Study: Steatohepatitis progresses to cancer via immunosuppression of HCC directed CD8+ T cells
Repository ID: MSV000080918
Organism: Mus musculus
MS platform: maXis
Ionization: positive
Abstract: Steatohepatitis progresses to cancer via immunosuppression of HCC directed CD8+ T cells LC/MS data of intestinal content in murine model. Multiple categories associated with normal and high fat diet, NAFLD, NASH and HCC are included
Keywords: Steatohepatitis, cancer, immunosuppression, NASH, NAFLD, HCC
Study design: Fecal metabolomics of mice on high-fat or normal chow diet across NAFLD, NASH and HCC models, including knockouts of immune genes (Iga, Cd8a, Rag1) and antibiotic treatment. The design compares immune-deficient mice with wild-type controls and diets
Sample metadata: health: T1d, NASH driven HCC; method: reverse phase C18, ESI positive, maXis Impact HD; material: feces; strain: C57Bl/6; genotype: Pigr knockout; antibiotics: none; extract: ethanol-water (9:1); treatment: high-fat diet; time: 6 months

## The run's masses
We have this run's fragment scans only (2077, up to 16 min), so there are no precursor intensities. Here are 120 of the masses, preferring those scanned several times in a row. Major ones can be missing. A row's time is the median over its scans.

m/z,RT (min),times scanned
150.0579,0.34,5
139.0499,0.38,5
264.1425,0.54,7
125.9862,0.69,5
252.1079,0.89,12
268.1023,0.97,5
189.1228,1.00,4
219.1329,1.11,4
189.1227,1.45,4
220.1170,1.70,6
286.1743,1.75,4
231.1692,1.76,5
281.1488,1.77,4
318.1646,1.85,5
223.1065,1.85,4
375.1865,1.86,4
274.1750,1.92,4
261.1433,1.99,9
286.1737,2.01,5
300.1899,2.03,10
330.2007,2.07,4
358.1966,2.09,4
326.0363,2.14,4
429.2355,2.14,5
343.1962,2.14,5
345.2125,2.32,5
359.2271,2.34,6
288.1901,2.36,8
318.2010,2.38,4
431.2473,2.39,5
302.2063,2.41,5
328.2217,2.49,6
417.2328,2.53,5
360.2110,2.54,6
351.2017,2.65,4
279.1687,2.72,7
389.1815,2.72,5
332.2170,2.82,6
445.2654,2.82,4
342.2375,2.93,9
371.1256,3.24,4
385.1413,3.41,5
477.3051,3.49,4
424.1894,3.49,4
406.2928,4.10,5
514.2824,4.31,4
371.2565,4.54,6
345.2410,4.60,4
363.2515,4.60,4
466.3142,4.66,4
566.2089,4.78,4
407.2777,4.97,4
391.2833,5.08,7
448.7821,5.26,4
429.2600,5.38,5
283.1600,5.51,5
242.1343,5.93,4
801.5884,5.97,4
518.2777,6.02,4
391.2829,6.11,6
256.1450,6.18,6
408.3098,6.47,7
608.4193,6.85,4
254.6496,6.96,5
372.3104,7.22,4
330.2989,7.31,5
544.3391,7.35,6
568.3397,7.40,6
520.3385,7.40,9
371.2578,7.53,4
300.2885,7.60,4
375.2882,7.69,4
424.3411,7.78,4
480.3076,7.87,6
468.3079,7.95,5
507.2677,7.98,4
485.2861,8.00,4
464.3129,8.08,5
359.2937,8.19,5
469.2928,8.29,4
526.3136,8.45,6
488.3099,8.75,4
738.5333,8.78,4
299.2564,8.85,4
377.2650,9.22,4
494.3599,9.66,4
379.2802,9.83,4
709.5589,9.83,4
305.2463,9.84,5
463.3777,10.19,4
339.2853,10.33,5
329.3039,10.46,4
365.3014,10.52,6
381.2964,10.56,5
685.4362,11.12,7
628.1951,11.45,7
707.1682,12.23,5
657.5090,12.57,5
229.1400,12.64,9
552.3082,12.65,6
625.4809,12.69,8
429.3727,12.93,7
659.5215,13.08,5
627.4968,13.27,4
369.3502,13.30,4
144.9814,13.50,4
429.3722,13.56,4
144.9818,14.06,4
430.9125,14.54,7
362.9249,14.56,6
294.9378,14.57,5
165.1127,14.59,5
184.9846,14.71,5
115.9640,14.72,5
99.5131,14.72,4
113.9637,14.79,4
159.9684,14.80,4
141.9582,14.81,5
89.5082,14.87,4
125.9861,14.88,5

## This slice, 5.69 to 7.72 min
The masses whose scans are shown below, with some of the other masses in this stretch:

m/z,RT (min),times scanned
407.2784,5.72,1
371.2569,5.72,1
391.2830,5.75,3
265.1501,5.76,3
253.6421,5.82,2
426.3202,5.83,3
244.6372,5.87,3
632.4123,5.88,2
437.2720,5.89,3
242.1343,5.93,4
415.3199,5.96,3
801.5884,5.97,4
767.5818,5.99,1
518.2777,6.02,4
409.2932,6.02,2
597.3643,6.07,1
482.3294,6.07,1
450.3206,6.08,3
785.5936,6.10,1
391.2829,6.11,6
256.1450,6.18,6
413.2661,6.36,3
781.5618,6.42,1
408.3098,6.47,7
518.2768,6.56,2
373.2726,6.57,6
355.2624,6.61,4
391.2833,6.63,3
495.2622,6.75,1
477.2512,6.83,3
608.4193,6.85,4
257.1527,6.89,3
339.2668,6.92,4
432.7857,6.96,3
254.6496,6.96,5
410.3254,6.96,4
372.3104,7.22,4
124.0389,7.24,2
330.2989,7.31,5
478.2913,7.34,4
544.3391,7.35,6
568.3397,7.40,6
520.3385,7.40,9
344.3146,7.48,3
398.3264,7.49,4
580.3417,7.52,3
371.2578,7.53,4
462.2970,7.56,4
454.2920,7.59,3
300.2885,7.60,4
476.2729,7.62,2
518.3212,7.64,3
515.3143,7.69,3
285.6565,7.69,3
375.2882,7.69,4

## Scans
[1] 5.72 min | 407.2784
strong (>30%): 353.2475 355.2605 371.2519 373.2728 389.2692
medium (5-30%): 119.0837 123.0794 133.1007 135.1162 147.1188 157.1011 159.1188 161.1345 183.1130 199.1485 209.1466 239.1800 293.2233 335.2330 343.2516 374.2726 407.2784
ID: Ion formula C24H39O5+; adduct and structure open.

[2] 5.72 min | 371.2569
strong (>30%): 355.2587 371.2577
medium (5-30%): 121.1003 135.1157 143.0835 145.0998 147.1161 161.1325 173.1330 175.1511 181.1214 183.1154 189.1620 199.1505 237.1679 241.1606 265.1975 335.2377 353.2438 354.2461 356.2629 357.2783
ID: Ion formula C24H35O3+; adduct and structure open. May be an in-source fragment.

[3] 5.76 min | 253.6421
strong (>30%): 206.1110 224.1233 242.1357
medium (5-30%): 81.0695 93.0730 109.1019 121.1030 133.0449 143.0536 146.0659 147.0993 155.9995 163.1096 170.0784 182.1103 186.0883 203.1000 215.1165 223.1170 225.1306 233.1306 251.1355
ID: Unknown.

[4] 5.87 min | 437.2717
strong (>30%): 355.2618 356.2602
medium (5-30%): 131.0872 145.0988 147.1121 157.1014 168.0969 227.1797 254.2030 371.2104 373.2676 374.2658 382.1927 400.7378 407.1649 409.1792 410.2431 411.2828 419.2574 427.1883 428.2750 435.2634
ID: Best ion formula, uncertain: C25H41O4S+. Some main peaks are unassigned, so the spectrum may be mixed.

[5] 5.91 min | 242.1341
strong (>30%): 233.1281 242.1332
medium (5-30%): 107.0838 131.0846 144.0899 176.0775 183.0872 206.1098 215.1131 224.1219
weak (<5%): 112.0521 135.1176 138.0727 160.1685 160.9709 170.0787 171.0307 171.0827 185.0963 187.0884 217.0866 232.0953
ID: By mass alone: 135.1176 C10H15+.

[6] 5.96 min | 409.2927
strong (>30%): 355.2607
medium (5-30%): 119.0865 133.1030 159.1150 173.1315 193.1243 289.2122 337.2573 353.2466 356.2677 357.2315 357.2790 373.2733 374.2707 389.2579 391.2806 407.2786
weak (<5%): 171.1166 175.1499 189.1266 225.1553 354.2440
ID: Ion formula C24H41O5+; adduct and structure open. (p = 1.00). Likely class: Steroids and steroid derivatives.
Peak assignments:
  119.0865 C9H11+
  171.1166 C13H15+
  173.1315 C13H17+
  189.1266 C13H17O+
  355.2607 C24H35O2+ (3 H2O lost)
  373.2733 C24H37O3+ (2 H2O lost)
  391.2806 C24H39O4+ (H2O lost)
Possible structures for C24H40O5 [M+H]+ (probability):
  Muricholic acid, CC(CCC(=O)O)C1CCC2C3C(O)C(O)C4CC(O)CCC4(C)C3CCC12C, p=10%
  cholic acid, CC(CCC(=O)O)C1CCC2C3C(O)CC4CC(O)CCC4(C)C3CC(O)C12C, p=4%
  other, p=86%

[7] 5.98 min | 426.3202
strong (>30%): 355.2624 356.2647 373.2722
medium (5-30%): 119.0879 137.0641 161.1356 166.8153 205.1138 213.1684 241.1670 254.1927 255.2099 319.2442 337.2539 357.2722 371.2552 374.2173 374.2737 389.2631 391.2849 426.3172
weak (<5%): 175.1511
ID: C24H44NO5+; most likely C24H40O5 as [M+NH4]+. No structure assigned. (p = 0.72). Likely class: Steroids and steroid derivatives.
Peak assignments:
  319.2442 C17H35O5+ (C7H9N lost)
  337.2539 C24H33O+
  355.2624 C24H35O2+
  373.2722 C24H37O3+ (2 H2O + NH3 lost)
  391.2849 C24H39O4+ (H2O + NH3 lost)
  426.3172 C24H44NO5+ precursor

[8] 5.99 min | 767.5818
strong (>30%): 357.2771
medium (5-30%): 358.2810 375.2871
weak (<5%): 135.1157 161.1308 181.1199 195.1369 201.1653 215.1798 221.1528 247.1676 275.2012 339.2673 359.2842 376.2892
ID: C48H79O7+; most likely C48H78O7 as [M+H]+. No structure assigned. (p = 0.91). Likely class: Steroids and steroid derivatives.
Peak assignments:
  339.2673 C24H35O+
  357.2771 C24H37O2+
  375.2871 C24H39O3+
Possible structures for C48H78O7 [M+H]+ (probability):
  CC(CCC(=O)OC1CCC2(C)C(C1)CC(O)C1C2CCC2(C)C(C(C)CCC(=O)O)CCC12)C1CCC2C3C(O)CC4CC(O)CCC4(C)C3CCC12C, p=12%
  CC(CCC(=O)OC1CCC2(C)C(CCC3C2CC(O)C2(C)C(C(C)CCC(=O)O)CCC32)C1)C1CCC2C3CCC4CC(O)CCC4(C)C3CC(O)C12C, p=8%
  CC(CCC(=O)O)C1CCC2C3C(O)CC4CC(OC(=O)CCC(C)C5CCC6C7CCC8CC(O)CCC8(C)C7CC(O)C56C)CCC4(C)C3CCC12C, p=3%
  CC(CCC(=O)OC1CCC2(C)C(C1)CC(O)C1C2CCC2(C)C(C(C)CCC(=O)O)CCC12)C1CCC2C3CC(O)C4CC(O)CCC4(C)C3CCC12C, p=3%
  CC(CCC(=O)OC1CC2CC(O)CCC2(C)C2CCC3(C)C(C(C)CCC(=O)O)CCC3C12)C1CCC2C3C(O)CC4CC(O)CCC4(C)C3CCC12C, p=3%
  other, p=71%

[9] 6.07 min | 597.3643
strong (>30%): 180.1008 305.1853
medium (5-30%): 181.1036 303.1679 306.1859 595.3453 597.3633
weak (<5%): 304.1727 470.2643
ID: Tentatively Stercobilinogen, CCC1C(=O)NC(Cc2[nH]c(Cc3[nH]c(CC4NC(=O)C(C)C4CC)c(C)c3CCC(=O)O)c(CCC(=O)O)c2C)C1C (C33H48N4O6, [M+H]+). (p = 0.55).
Peak assignments:
  180.1008 C10H14NO2+
  305.1853 C17H25N2O3+
  597.3633 C33H49N4O6+ precursor
Possible structures for C33H48N4O6 [M+H]+ (probability):
  Stercobilinogen, CCC1C(=O)NC(Cc2[nH]c(Cc3[nH]c(CC4NC(=O)C(C)C4CC)c(C)c3CCC(=O)O)c(CCC(=O)O)c2C)C1C, p=55%
  other, p=45%

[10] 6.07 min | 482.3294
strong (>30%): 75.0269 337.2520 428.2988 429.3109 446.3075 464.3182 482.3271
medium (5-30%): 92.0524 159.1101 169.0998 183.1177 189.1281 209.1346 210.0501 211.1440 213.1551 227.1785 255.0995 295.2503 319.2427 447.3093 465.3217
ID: Tentatively CSCCNC(=O)CCC(C)C1CCC2C3C(O)CC4CC(O)CCC4(C)C3CC(O)C12C or a related isomer (C27H47NO4S, [M+H]+). This scan alone may not settle the call. (p = 0.52).
Peak assignments:
  75.0269 C3H7S+
  92.0524 C3H10NS+
  169.0998 C13H13+
  183.1177 C14H15+
  189.1281 C13H17O+
  209.1346 C13H21S+
  227.1785 C17H23+
  428.2988 C27H42NOS+ (3 H2O lost)
  446.3075 C27H44NO2S+ (2 H2O lost)
  464.3182 C27H46NO3S+ (H2O lost)
  482.3271 C27H48NO4S+ precursor
Possible structures for C27H47NO4S [M+H]+ (probability):
  CSCCNC(=O)CCC(C)C1CCC2C3C(O)CC4CC(O)CCC4(C)C3CC(O)C12C, p=37%
  CSCCNC(=O)CCC(C)C1CCC2C3C(O)C(O)C4CC(O)CCC4(C)C3CCC12C, p=11%
  other, p=52%

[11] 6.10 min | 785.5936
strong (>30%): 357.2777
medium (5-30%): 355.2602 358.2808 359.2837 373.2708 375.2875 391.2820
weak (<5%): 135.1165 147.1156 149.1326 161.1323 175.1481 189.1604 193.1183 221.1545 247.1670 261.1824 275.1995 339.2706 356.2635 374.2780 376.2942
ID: Ion formula C48H81O8+; adduct and structure open. (p = 1.00). Likely class: Steroids and steroid derivatives.
Peak assignments:
  161.1323 C12H17+
  355.2602 C24H35O2+
  357.2777 C24H37O2+
  373.2708 C24H37O3+
  375.2875 C24H39O3+
  391.2820 C24H39O4+

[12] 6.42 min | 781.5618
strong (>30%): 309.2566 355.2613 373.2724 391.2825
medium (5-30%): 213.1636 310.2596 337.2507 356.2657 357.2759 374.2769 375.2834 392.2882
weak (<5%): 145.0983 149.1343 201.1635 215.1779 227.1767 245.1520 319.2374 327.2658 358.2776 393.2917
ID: Ion formula C48H77O8+; adduct and structure open. (p = 1.00). Likely class: Steroids and steroid derivatives.
Peak assignments:
  213.1636 C16H21+
  309.2566 C23H33+
  337.2507 C24H33O+
  355.2613 C24H35O2+
  357.2759 C24H37O2+
  373.2724 C24H37O3+
  391.2825 C24H39O4+

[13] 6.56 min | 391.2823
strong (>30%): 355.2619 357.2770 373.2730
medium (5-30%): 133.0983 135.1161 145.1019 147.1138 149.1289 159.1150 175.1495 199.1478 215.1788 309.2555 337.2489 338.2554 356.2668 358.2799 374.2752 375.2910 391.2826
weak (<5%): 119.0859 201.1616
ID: Ion formula C24H39O4+; adduct and structure open. (p = 1.00).
Peak assignments:
  119.0859 C9H11+
  135.1161 C10H15+
  145.1019 C11H13+
  159.1150 C12H15+
  199.1478 C15H19+ (C9H20O4 lost)
  201.1616 C15H21+ (C9H18O4 lost)
  215.1788 C16H23+ (C8H16O4 lost)
  309.2555 C23H33+
  337.2489 C24H33O+ (3 H2O lost)
  355.2619 C24H35O2+ (2 H2O lost)
  373.2730 C24H37O3+ (H2O lost)
  391.2826 C24H39O4+ precursor

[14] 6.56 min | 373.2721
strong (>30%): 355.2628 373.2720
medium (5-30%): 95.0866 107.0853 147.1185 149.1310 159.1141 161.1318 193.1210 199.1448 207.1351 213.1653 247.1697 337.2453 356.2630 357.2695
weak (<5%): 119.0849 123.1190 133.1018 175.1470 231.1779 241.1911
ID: Ion formula C24H37O3+; adduct and structure open. (p = 0.97). Likely class: Steroids and steroid derivatives. May be an in-source fragment.
Peak assignments:
  95.0866 C7H11+
  107.0853 C8H11+
  119.0849 C9H11+
  133.1018 C10H13+
  149.1310 C11H17+
  161.1318 C12H17+
  175.1470 C13H19+ (C11H18O3 lost)
  193.1210 C12H17O2+ (C12H20O lost)
  247.1697 C16H23O2+ (C8H14O lost)
  355.2628 C24H35O2+ (H2O lost)
  373.2720 C24H37O3+ precursor

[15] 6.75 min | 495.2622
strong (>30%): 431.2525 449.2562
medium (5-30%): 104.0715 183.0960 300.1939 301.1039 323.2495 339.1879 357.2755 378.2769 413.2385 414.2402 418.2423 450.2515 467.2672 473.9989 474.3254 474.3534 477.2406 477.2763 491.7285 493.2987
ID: Precursor loses CO to 467.2672, CH2O2 to 449.2562. By mass alone: 104.0715 C4H10NO2+.

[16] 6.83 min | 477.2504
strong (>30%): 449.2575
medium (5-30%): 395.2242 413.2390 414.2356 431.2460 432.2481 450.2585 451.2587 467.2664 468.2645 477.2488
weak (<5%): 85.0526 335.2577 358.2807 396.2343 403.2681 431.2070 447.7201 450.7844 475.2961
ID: Ranked ion formulas (unconfirmed): C25H38N2O5P+ 0.18. Precursor loses CO to 449.2575, CH2O2 to 431.2460.

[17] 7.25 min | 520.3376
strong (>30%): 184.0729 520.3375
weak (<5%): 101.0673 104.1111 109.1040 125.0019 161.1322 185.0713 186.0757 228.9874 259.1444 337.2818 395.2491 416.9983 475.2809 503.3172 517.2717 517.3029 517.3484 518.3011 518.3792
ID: C26H51NO7P+; most likely C26H50NO7P as [M+H]+. No structure assigned. (p = 0.92). Likely class: Glycerophospholipids.
Peak assignments:
  184.0729 C5H15NO4P+
  520.3375 C26H51NO7P+ precursor

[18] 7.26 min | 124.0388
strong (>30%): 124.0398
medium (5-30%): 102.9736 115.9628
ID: Best ion formula, uncertain: C6H6NO2+. This scan alone may not settle the call.

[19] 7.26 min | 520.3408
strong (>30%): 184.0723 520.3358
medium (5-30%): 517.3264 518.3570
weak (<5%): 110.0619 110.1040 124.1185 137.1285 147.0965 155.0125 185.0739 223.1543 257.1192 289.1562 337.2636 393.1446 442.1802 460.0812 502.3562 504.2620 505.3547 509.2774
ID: Tentatively the lipid LPC 18:2 (C26H50NO7P, [M+H]+). (p = 0.65).
Peak assignments:
  184.0723 C5H15NO4P+
  520.3358 C26H51NO7P+ precursor

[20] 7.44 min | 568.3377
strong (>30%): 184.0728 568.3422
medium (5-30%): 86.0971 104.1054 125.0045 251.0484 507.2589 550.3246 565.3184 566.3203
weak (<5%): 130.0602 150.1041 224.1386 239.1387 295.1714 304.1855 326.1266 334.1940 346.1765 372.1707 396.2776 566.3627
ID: [M+H]+ of LPC 22:6, C30H50NO7P (rule-based lipid annotation).
Peak assignments:
  86.0971 C5H12N+
  104.1054 C5H14NO+
  184.0728 C5H15NO4P+
  224.1386 C9H23NO3P+
  550.3246 C30H49NO6P+ (H2O lost)
  568.3422 C30H51NO7P+ precursor

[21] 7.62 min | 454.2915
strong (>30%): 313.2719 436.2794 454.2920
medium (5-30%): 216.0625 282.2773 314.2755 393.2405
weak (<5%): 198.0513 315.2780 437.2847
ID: Lipid: LPE 16:0 (C21H44NO7P, [M+H]+).
Peak assignments:
  216.0625 C5H15NO6P+
  282.2773 C18H36NO+ (C3H9O6P lost)
  313.2719 C19H37O3+ (C2H8NO4P lost)
  393.2405 C19H38O6P+ (C2H7NO lost)
  436.2794 C21H43NO6P+ (H2O lost)
  454.2920 C21H45NO7P+ precursor

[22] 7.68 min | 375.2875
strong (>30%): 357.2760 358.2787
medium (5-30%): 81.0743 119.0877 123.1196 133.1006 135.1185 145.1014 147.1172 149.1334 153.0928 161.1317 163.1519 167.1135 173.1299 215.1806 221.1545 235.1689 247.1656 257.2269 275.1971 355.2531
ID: Ion formula C24H39O3+; adduct and structure open. (p = 0.99). Likely class: Steroids and steroid derivatives.
Peak assignments:
  133.1006 C10H13+
  145.1014 C11H13+
  147.1172 C11H15+
  149.1334 C11H17+
  161.1317 C12H17+
  215.1806 C16H23+ (C8H16O3 lost)
  221.1545 C14H21O2+ (C10H18O lost)
  235.1689 C15H23O2+ (C9H16O lost)
  257.2269 C19H29+ (C5H10O3 lost)
  357.2760 C24H37O2+ (H2O lost)

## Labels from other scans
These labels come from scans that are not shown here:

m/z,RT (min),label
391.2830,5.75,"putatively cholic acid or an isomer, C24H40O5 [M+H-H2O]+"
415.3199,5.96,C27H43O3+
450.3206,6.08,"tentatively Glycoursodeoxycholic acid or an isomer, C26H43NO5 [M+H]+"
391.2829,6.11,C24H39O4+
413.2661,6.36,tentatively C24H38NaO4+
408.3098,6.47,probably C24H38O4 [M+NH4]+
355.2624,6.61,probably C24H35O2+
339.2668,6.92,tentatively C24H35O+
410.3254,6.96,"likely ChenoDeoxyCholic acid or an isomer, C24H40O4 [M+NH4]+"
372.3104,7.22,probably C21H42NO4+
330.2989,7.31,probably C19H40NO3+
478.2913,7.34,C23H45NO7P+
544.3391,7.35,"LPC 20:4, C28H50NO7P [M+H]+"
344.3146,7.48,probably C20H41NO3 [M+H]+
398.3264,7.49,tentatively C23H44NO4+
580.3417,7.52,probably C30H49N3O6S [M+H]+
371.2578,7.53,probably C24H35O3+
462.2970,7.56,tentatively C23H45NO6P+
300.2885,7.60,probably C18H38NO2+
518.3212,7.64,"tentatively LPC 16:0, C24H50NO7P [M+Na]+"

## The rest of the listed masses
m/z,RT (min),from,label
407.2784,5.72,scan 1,probably C24H39O5+
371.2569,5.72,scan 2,probably C24H35O3+
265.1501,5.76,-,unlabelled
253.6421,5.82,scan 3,unlabelled
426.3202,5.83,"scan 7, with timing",probably [M+NH4]+ of the molecule that gives 391.2830 (putatively cholic acid or an isomer)
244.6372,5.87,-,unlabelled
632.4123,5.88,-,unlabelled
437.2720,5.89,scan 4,tentatively C25H41O4S+ (the spectrum may be mixed)
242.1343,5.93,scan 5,unlabelled
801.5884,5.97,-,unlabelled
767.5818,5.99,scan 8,probably C48H78O7 [M+H]+
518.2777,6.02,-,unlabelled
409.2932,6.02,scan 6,C24H41O5+
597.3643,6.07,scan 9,"tentatively Stercobilinogen, C33H48N4O6 [M+H]+"
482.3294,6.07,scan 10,"tentatively CSCCNC(=O)CCC(C)C1CCC2C3C(O)CC4CC(O)CCC4(C)C3CC(O)C12C or an isomer, C27H47NO4S [M+H]+"
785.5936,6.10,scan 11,C48H81O8+
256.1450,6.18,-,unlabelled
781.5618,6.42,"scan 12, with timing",probably [2M+H]+ of the molecule that gives 408.3098 (C24H38O4)
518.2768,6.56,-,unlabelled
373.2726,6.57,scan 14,C24H37O3+
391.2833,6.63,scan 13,C24H39O4+
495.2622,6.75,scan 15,unlabelled
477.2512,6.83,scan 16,unlabelled
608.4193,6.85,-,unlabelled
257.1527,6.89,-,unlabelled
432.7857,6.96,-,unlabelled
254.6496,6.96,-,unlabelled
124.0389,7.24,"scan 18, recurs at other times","tentatively C6H6NO2+ (perhaps background, or a peak's tail)"
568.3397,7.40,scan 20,"LPC 22:6, C30H50NO7P [M+H]+"
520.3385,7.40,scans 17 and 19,"tentatively LPC 18:2, C26H50NO7P [M+H]+"
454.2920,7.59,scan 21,"LPE 16:0, C21H44NO7P [M+H]+"
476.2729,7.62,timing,probably [M+Na]+ of the molecule that gives 454.2920 (LPE 16:0)
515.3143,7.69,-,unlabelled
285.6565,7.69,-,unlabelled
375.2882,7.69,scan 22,C24H39O3+

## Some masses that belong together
- At 5.75 min, 2 masses probably come from one molecule, putatively cholic acid or an isomer (C24H40O5): 391.2830 [M+H-H2O]+ and 426.3202 [M+NH4]+.
- At 6.47 min, 2 masses probably come from one molecule, C24H38O4: 408.3098 [M+NH4]+ and 781.5618 [2M+H]+.
- At 7.59 min, 2 masses probably come from one molecule, LPE 16:0 (C21H44NO7P): 454.2920 [M+H]+ and 476.2729 [M+Na]+.